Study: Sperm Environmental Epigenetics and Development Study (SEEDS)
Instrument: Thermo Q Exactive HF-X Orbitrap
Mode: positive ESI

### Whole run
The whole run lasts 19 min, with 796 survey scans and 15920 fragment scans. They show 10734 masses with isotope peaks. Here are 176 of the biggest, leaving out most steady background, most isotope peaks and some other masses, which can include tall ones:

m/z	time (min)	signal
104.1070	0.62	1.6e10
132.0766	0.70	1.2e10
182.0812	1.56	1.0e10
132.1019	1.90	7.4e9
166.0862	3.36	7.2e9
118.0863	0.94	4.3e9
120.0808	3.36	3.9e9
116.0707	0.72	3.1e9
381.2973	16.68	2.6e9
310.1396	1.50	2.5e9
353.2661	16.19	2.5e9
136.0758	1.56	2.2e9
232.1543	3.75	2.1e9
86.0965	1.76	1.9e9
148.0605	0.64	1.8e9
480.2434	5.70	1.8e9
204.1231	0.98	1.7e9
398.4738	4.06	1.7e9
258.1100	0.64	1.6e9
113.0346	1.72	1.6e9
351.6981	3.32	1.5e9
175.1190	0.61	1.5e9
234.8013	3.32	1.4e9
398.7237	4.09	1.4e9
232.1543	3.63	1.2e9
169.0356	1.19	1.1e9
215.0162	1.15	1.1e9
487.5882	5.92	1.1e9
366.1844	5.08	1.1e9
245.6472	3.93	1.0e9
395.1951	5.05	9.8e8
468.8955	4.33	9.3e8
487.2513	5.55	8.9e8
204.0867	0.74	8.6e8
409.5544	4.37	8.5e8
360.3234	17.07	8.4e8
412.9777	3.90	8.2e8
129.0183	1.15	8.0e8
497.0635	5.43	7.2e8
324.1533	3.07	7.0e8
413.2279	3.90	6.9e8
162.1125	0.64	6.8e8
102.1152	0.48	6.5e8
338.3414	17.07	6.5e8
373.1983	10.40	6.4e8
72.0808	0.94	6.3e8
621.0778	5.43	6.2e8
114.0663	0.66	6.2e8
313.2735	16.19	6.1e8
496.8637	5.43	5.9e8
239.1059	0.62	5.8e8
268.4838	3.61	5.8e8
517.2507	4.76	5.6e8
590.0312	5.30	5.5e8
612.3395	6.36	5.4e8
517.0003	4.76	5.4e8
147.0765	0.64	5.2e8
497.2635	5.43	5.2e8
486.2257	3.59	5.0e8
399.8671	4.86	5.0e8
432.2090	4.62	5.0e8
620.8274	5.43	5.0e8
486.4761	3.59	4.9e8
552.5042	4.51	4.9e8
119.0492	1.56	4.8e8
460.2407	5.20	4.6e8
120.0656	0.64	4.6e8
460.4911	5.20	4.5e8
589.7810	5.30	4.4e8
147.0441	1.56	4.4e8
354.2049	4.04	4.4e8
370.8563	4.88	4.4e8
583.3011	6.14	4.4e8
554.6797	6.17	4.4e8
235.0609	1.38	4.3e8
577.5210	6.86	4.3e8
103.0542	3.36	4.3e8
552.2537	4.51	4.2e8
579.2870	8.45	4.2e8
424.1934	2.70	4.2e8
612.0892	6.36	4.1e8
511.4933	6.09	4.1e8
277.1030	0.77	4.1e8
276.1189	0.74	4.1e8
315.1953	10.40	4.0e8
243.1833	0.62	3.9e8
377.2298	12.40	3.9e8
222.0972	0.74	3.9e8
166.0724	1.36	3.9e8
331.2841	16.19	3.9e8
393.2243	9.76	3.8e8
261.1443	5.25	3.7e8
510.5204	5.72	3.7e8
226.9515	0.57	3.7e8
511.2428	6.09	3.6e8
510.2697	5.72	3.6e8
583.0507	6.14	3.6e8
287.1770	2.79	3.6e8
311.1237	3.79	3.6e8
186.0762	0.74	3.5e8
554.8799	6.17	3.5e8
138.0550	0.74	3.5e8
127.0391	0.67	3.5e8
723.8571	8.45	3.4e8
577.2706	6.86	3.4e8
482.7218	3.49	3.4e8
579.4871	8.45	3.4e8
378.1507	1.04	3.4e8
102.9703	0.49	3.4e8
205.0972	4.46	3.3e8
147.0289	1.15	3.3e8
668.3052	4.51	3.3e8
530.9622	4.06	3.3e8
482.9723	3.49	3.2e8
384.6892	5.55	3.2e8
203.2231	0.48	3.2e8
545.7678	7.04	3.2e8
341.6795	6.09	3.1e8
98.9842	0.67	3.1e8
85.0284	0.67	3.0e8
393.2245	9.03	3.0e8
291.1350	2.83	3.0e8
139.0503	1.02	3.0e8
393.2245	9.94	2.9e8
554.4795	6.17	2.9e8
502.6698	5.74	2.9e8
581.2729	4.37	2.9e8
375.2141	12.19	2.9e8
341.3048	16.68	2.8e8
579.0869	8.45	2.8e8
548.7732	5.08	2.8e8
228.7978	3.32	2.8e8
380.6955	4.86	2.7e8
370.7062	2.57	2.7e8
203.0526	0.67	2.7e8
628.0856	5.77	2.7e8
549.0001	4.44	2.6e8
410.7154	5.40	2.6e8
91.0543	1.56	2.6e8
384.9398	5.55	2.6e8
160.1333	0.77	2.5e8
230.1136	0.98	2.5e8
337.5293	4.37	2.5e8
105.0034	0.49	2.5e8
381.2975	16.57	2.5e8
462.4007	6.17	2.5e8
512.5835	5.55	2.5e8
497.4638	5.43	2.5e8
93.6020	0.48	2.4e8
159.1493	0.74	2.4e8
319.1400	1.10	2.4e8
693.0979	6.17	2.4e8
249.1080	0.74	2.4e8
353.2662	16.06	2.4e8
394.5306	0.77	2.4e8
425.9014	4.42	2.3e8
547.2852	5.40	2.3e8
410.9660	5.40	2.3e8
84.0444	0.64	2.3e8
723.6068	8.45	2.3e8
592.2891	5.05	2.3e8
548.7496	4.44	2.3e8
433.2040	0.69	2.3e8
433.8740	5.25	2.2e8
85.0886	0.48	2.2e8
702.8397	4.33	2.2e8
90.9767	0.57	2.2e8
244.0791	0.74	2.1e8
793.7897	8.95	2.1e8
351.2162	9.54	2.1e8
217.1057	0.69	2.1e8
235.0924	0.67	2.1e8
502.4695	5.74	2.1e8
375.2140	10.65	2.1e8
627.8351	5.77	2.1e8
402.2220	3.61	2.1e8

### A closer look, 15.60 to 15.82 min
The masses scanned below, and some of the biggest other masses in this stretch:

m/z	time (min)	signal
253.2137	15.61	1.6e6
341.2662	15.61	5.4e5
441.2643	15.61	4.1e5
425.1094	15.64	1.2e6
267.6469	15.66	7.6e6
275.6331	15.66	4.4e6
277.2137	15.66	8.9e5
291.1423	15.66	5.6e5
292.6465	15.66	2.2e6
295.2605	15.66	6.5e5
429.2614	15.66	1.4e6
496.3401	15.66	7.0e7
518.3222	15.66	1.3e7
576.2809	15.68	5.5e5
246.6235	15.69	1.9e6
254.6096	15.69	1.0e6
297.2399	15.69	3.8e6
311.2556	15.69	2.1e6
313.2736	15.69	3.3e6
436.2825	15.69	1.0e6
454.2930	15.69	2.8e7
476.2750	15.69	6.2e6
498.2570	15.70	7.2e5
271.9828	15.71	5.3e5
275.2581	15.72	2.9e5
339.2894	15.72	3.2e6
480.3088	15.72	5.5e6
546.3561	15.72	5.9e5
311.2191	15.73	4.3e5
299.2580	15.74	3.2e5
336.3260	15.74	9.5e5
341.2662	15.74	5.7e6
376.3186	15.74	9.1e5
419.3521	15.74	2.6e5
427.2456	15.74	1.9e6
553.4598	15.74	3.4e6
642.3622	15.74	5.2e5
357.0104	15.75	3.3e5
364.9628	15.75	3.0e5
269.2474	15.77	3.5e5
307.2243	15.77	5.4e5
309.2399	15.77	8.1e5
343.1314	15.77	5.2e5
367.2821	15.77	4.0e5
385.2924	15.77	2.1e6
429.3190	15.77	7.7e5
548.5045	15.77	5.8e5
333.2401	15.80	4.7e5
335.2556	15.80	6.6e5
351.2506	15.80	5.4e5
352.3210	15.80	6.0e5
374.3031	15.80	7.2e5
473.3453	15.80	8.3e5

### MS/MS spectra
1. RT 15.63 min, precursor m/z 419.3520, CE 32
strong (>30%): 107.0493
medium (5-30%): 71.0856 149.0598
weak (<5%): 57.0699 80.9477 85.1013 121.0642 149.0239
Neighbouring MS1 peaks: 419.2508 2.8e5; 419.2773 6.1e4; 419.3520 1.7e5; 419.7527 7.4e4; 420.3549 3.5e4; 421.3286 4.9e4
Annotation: Peaks explained: 149.0598 C9H9O2+, 107.0493 C7H7O+, 71.0856 C5H11+, 57.0699 C4H9+. Likely formula C27H46O3 ([M+H]+, ion C27H47O3+). The spectrum may be mixed.
Ranked candidates for C27H46O3 [M+H]+: octadecyl 3-(4-hydroxyphenyl)propanoate, CCCCCCCCCCCCCCCCCCOC(=O)CCc1ccc(O)cc1 0.29; none of these 0.71

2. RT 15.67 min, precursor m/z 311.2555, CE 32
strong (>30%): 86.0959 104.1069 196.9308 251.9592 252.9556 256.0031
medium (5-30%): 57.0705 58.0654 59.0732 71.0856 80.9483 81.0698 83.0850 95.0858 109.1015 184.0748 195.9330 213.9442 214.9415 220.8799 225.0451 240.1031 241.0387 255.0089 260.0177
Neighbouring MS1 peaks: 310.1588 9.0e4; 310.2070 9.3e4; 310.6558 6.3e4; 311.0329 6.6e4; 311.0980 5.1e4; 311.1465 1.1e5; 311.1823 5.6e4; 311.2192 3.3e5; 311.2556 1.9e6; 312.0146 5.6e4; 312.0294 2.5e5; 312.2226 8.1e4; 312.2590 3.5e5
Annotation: Low-mass fragments fit 109.1015 C8H13+, 104.1069 C5H14NO+, 95.0858 C7H11+, 86.0959 C5H12N+, 57.0705 C4H9+.

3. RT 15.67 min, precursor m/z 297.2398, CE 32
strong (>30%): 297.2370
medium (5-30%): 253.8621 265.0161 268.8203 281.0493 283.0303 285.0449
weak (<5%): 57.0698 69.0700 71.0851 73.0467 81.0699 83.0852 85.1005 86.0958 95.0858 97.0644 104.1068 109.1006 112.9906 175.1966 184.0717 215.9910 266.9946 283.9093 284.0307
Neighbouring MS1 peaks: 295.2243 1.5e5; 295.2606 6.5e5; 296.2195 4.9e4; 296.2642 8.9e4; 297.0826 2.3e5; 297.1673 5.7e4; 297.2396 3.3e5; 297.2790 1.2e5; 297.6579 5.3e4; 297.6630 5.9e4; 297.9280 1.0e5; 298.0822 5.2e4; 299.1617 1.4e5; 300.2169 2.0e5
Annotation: Low-mass fragments fit 104.1068 C5H14NO+, 95.0858 C7H11+, 83.0852 C6H11+, 81.0699 C6H9+, 57.0698 C4H9+. The spectrum may be mixed.

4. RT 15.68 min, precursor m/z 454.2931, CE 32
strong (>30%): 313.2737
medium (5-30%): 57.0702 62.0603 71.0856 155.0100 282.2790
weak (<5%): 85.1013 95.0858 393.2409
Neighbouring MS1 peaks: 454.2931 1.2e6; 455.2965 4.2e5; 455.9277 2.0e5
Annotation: Assigned product ions: 313.2737 C19H37O3+, 282.2790 C18H36NO+, 155.0100 C3H8O5P+, 62.0603 C2H8NO+. lysophosphatidylethanolamine; LPE 16:0; C21H44NO7P; [M+H]+. Branching and the place of the chain on the backbone are not determined.

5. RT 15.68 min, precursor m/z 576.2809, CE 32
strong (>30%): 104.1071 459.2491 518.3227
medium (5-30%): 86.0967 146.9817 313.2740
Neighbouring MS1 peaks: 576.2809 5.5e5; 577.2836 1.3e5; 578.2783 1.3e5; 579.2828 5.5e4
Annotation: Low-mass fragments fit 104.1071 C5H14NO+, 86.0967 C5H12N+.

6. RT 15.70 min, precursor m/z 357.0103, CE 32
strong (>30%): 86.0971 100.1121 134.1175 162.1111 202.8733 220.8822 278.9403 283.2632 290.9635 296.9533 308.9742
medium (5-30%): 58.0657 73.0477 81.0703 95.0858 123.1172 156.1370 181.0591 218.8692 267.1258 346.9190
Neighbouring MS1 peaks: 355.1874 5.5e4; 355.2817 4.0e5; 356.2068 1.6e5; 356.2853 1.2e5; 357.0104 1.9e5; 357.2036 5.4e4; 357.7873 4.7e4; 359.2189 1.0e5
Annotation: Likely inorganic or metal-containing ion. A better scan would help confirm this.

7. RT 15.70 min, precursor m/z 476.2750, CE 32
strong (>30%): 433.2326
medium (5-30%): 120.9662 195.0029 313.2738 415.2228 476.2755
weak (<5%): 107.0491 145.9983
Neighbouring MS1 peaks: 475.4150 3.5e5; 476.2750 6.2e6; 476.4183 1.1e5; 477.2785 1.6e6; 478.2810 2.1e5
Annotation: Elutes with scan 4, and together they fit one molecule, C21H44NO7P, as [M+H]+ there and [M+Na]+ here. Peaks explained: 433.2326 C19H39NaO7P+, 415.2228 C19H37NaO6P+, 313.2738 C19H37O3+, 195.0029 C3H9NaO6P+, 145.9983 C2H6NNaO3P+. [M+Na]+ of LPE 16:0, C21H44NO7P; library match, given at the level the spectrum supports.

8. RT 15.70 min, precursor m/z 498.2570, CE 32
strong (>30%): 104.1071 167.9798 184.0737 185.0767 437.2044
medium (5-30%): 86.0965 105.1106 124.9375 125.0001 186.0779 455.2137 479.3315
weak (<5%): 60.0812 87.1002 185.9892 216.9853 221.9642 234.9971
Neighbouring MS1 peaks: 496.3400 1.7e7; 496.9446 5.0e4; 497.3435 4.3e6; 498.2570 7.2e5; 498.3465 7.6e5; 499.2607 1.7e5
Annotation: Low-mass fragments fit 104.1071 C5H14NO+, 86.0965 C5H12N+. The spectrum may be mixed.

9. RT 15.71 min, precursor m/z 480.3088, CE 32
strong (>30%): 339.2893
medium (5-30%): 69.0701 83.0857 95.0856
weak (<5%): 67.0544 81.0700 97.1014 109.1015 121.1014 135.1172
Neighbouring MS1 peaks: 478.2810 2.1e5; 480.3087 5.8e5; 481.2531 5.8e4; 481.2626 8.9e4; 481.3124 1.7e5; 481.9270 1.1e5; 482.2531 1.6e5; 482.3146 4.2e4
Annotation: Peaks explained: 339.2893 C21H39O3+, 95.0856 C7H11+, 69.0701 C5H9+. LPE 18:1, C23H46NO7P, [M+H]+; lysophosphatidylethanolamine by its class-specific fragments.

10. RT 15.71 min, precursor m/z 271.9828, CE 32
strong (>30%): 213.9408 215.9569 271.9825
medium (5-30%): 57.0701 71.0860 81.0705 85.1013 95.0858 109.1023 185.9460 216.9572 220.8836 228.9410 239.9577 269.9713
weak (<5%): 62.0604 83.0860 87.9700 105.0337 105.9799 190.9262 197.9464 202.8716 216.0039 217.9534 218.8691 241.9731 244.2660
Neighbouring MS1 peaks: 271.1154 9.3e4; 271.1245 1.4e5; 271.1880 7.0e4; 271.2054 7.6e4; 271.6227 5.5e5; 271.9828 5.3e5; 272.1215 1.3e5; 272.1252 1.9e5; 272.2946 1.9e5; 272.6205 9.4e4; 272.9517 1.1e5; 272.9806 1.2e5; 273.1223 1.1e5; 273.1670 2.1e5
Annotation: Likely inorganic or metal-containing ion. The spectrum may be mixed.

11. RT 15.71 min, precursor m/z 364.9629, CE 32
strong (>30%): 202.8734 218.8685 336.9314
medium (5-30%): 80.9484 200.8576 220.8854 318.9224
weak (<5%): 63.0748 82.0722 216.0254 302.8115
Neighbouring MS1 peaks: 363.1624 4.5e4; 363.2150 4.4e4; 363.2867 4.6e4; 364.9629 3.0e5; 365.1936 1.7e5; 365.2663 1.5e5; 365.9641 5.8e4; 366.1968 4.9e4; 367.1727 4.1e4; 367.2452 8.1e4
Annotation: Likely inorganic or metal-containing ion. The spectrum may be mixed.

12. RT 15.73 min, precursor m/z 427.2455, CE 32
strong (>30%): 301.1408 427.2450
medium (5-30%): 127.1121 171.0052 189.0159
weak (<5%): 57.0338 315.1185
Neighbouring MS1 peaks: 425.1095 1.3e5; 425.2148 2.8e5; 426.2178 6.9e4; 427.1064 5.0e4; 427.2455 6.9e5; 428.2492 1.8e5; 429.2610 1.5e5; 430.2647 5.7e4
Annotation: Fragments: 301.1408 C16H22NaO4+, 189.0159 C8H6NaO4+. Likely formula C24H36O5 ([M+Na]+, ion C24H36NaO5+).
Ranked candidates for C24H36O5 [M+Na]+: 2-O-octanoyl 1-O-octyl benzene-1,2-dicarboxylate, CCCCCCCCOC(=O)c1ccccc1C(=O)OC(=O)CCCCCCC 0.11; CCCCC(CC)COC(=O)c1ccccc1C(=O)OCC(CC)CCC(C)=O (in silico) 0.06; none of these 0.83

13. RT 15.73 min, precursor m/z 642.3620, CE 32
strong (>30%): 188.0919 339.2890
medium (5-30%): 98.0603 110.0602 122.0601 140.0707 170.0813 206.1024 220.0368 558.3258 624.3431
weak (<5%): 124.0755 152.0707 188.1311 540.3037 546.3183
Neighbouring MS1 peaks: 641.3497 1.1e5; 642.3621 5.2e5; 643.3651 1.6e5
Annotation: Formula candidates: C29H57NO12P+ 0.59. Top candidate: [M+H]+ of C29H56NO12P. Assuming C29H57NO12P+: assigned product ions: 339.2890 C21H39O3+, 220.0368 C7H11NO5P+, 206.1024 C8H16NO5+, 188.0919 C8H14NO4+, 170.0813 C8H12NO3+, 98.0603 C5H8NO+.

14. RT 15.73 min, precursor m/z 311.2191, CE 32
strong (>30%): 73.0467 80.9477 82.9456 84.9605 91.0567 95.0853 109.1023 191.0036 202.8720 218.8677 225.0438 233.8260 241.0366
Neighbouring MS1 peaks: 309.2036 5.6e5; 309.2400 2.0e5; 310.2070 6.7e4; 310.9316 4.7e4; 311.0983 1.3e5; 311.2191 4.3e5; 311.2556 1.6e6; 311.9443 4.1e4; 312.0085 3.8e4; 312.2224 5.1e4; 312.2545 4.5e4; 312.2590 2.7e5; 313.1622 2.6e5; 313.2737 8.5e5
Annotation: Tentative composition C16H32NaO4+. A better scan would help confirm this. The spectrum may be mixed.

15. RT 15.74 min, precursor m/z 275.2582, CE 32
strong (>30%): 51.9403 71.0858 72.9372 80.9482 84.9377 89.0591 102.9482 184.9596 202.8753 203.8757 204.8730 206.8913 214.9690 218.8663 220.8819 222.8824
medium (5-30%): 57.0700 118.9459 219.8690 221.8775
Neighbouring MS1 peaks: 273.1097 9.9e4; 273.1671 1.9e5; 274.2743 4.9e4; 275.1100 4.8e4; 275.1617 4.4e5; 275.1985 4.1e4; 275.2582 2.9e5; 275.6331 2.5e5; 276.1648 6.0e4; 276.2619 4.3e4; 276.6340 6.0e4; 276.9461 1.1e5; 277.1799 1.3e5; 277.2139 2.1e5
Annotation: Tentative composition C16H35O3+. A better scan would help confirm this. The spectrum may be mixed.

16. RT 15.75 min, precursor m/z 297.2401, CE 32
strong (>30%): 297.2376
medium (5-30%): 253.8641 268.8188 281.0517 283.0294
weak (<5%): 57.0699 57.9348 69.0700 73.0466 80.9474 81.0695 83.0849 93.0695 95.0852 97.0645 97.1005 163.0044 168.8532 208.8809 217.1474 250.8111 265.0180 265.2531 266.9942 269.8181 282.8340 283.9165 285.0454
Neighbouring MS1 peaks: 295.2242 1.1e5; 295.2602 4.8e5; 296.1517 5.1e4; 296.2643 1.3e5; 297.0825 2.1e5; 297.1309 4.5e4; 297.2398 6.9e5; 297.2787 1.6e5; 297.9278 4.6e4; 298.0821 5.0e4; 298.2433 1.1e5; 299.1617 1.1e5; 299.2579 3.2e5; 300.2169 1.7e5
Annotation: Low-mass fragments fit 97.0645 C6H9O+, 95.0852 C7H11+, 81.0695 C6H9+, 69.0700 C5H9+, 57.0699 C4H9+.

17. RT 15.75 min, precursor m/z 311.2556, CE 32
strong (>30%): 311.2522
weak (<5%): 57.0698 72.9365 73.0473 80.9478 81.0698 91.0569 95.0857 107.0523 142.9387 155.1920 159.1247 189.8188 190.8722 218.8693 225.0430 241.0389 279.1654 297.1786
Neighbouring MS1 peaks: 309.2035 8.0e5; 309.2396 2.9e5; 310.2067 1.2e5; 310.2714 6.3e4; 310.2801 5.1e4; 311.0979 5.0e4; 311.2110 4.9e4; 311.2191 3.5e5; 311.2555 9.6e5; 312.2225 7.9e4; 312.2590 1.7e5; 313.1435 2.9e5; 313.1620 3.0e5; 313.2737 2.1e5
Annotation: Low-mass fragments fit 95.0857 C7H11+, 81.0698 C6H9+, 57.0698 C4H9+.

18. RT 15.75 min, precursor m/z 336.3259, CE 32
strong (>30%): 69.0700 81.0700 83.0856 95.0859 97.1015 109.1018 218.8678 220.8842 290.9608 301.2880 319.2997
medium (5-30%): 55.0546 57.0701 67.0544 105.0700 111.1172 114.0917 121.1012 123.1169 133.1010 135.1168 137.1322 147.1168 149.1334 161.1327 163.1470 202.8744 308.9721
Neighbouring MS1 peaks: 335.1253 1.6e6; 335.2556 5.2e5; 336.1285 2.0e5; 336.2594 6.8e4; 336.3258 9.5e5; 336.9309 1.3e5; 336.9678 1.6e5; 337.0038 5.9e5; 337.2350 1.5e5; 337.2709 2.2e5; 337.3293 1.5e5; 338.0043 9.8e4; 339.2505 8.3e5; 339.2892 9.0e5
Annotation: Neutral losses: NH3 to 319.2997, H2O + NH3 to 301.2880. Fragments: 319.2997 C22H39O+, 95.0859 C7H11+, 83.0856 C6H11+, 81.0700 C6H9+. Tentatively the lipid FA 22:2 amide (C22H41NO, [M+H]+). The spectrum may be mixed.

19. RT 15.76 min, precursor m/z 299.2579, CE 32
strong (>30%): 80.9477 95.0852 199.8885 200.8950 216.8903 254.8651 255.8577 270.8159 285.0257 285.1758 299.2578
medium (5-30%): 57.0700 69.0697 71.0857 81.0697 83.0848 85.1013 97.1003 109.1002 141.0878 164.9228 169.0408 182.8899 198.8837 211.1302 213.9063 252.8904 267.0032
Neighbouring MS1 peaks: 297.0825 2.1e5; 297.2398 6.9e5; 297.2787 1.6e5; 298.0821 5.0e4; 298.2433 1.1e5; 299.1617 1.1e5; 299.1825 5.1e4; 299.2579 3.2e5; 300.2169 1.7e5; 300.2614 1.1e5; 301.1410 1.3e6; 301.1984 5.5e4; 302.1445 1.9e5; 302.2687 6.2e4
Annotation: Assigned ions: 95.0852 C7H11+, 85.1013 C6H13+. Tentative composition C18H35O3+. Much of the strong signal is not assigned to this ion.

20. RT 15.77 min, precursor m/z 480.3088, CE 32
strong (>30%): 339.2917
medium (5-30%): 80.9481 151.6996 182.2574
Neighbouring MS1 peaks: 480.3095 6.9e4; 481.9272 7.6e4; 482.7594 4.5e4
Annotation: The ion is C23H47NO7P+. A better scan would help confirm this.

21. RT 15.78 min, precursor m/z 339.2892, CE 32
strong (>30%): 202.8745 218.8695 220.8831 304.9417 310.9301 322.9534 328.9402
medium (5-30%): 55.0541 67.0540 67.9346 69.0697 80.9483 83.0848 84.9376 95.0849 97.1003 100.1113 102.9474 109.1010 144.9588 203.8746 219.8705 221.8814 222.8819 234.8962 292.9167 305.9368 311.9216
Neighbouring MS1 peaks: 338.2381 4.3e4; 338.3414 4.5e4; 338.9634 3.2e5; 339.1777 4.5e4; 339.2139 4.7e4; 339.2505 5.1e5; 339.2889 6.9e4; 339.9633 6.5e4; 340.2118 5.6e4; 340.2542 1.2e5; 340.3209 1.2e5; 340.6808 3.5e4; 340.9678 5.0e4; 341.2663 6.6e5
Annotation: Appears at about the same time as scan 9, which has this ion among its fragments, so it may be a piece broken off in the ion source. Without that clue: The ion is C21H39O3+. A better scan would help confirm this. Much of the strong signal is not assigned to this ion. The spectrum may be mixed.

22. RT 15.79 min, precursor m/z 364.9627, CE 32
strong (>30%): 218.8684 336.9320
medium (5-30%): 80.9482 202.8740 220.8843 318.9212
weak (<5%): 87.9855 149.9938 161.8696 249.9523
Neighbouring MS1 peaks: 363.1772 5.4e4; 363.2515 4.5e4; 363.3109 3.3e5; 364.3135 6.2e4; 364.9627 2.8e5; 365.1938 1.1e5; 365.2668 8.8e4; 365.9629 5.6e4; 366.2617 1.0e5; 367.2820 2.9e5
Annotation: Likely inorganic or metal-containing ion.

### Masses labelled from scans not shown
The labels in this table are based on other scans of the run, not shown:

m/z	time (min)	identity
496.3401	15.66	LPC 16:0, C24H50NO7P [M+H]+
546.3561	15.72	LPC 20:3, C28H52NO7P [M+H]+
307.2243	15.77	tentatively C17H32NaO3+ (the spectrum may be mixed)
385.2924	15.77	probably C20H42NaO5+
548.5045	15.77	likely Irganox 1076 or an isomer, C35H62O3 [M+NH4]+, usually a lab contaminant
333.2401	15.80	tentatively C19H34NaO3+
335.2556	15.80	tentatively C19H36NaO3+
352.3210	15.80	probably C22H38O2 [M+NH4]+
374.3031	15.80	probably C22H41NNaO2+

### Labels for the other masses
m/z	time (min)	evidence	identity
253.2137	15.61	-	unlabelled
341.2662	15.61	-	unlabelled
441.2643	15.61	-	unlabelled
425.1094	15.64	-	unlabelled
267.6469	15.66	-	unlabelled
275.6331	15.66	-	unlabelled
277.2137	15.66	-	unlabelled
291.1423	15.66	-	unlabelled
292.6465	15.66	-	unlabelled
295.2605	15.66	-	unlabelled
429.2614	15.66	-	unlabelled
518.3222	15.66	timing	probably [M+Na]+ of the molecule that gives 496.3401 (LPC 16:0)
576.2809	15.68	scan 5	unlabelled
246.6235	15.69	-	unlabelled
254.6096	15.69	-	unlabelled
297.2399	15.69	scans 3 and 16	unlabelled
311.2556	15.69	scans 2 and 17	unlabelled
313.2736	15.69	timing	probably an in-source fragment of the molecule that gives 454.2930 (LPE 16:0)
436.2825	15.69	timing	probably [M+H-H2O]+ of the molecule that gives 454.2930 (LPE 16:0)
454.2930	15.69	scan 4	LPE 16:0, C21H44NO7P [M+H]+
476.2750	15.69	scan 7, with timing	probably [M+Na]+ of the molecule that gives 454.2930 (LPE 16:0)
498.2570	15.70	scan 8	unlabelled
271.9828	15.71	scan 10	probably an inorganic or metal-containing ion
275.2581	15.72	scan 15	tentatively C16H35O3+ (the spectrum may be mixed)
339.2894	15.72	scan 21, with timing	C21H39O3+, probably an in-source fragment of the molecule that gives 480.3088 (LPE 18:1)
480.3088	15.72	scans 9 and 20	LPE 18:1, C23H46NO7P [M+H]+
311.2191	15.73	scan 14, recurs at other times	tentatively C16H32NaO4+ (the spectrum may be mixed) (perhaps background, or a peak's tail)
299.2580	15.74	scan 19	tentatively C18H35O3+ (the spectrum may be mixed)
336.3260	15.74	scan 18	tentatively FA 22:2 amide, C22H41NO [M+H]+ (the spectrum may be mixed), usually a lab contaminant
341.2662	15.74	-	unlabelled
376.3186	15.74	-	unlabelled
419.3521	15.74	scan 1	probably C27H46O3 [M+H]+ (the spectrum may be mixed)
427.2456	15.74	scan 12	probably C24H36O5 [M+Na]+
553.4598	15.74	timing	probably [M+Na]+ of the molecule that gives 548.5045 (likely Irganox 1076 or an isomer), usually a lab contaminant
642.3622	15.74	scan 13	unlabelled
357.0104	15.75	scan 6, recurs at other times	probably an inorganic or metal-containing ion (perhaps background, or a peak's tail)
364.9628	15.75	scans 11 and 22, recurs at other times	probably an inorganic or metal-containing ion (perhaps background, or a peak's tail)
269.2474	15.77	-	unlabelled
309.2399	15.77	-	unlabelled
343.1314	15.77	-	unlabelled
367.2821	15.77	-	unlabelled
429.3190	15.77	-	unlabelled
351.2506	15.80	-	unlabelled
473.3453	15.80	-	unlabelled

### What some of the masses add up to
- At 15.66 min, 2 masses probably come from one molecule, LPC 16:0 (C24H50NO7P): 496.3401 [M+H]+ and 518.3222 [M+Na]+.
- At 15.69 min, 4 masses probably come from one molecule, LPE 16:0 (C21H44NO7P): 454.2930 [M+H]+, 476.2750 [M+Na]+, 436.2825 [M+H-H2O]+ and 313.2736 fragment.
- At 15.72 min, 2 masses probably come from one molecule, LPE 18:1 (C23H46NO7P): 480.3088 [M+H]+ and 339.2894 fragment.
- At 15.77 min, 2 masses probably come from one molecule, likely Irganox 1076 or an isomer (C35H62O3), usually a lab contaminant: 548.5045 [M+NH4]+ and 553.4598 [M+Na]+.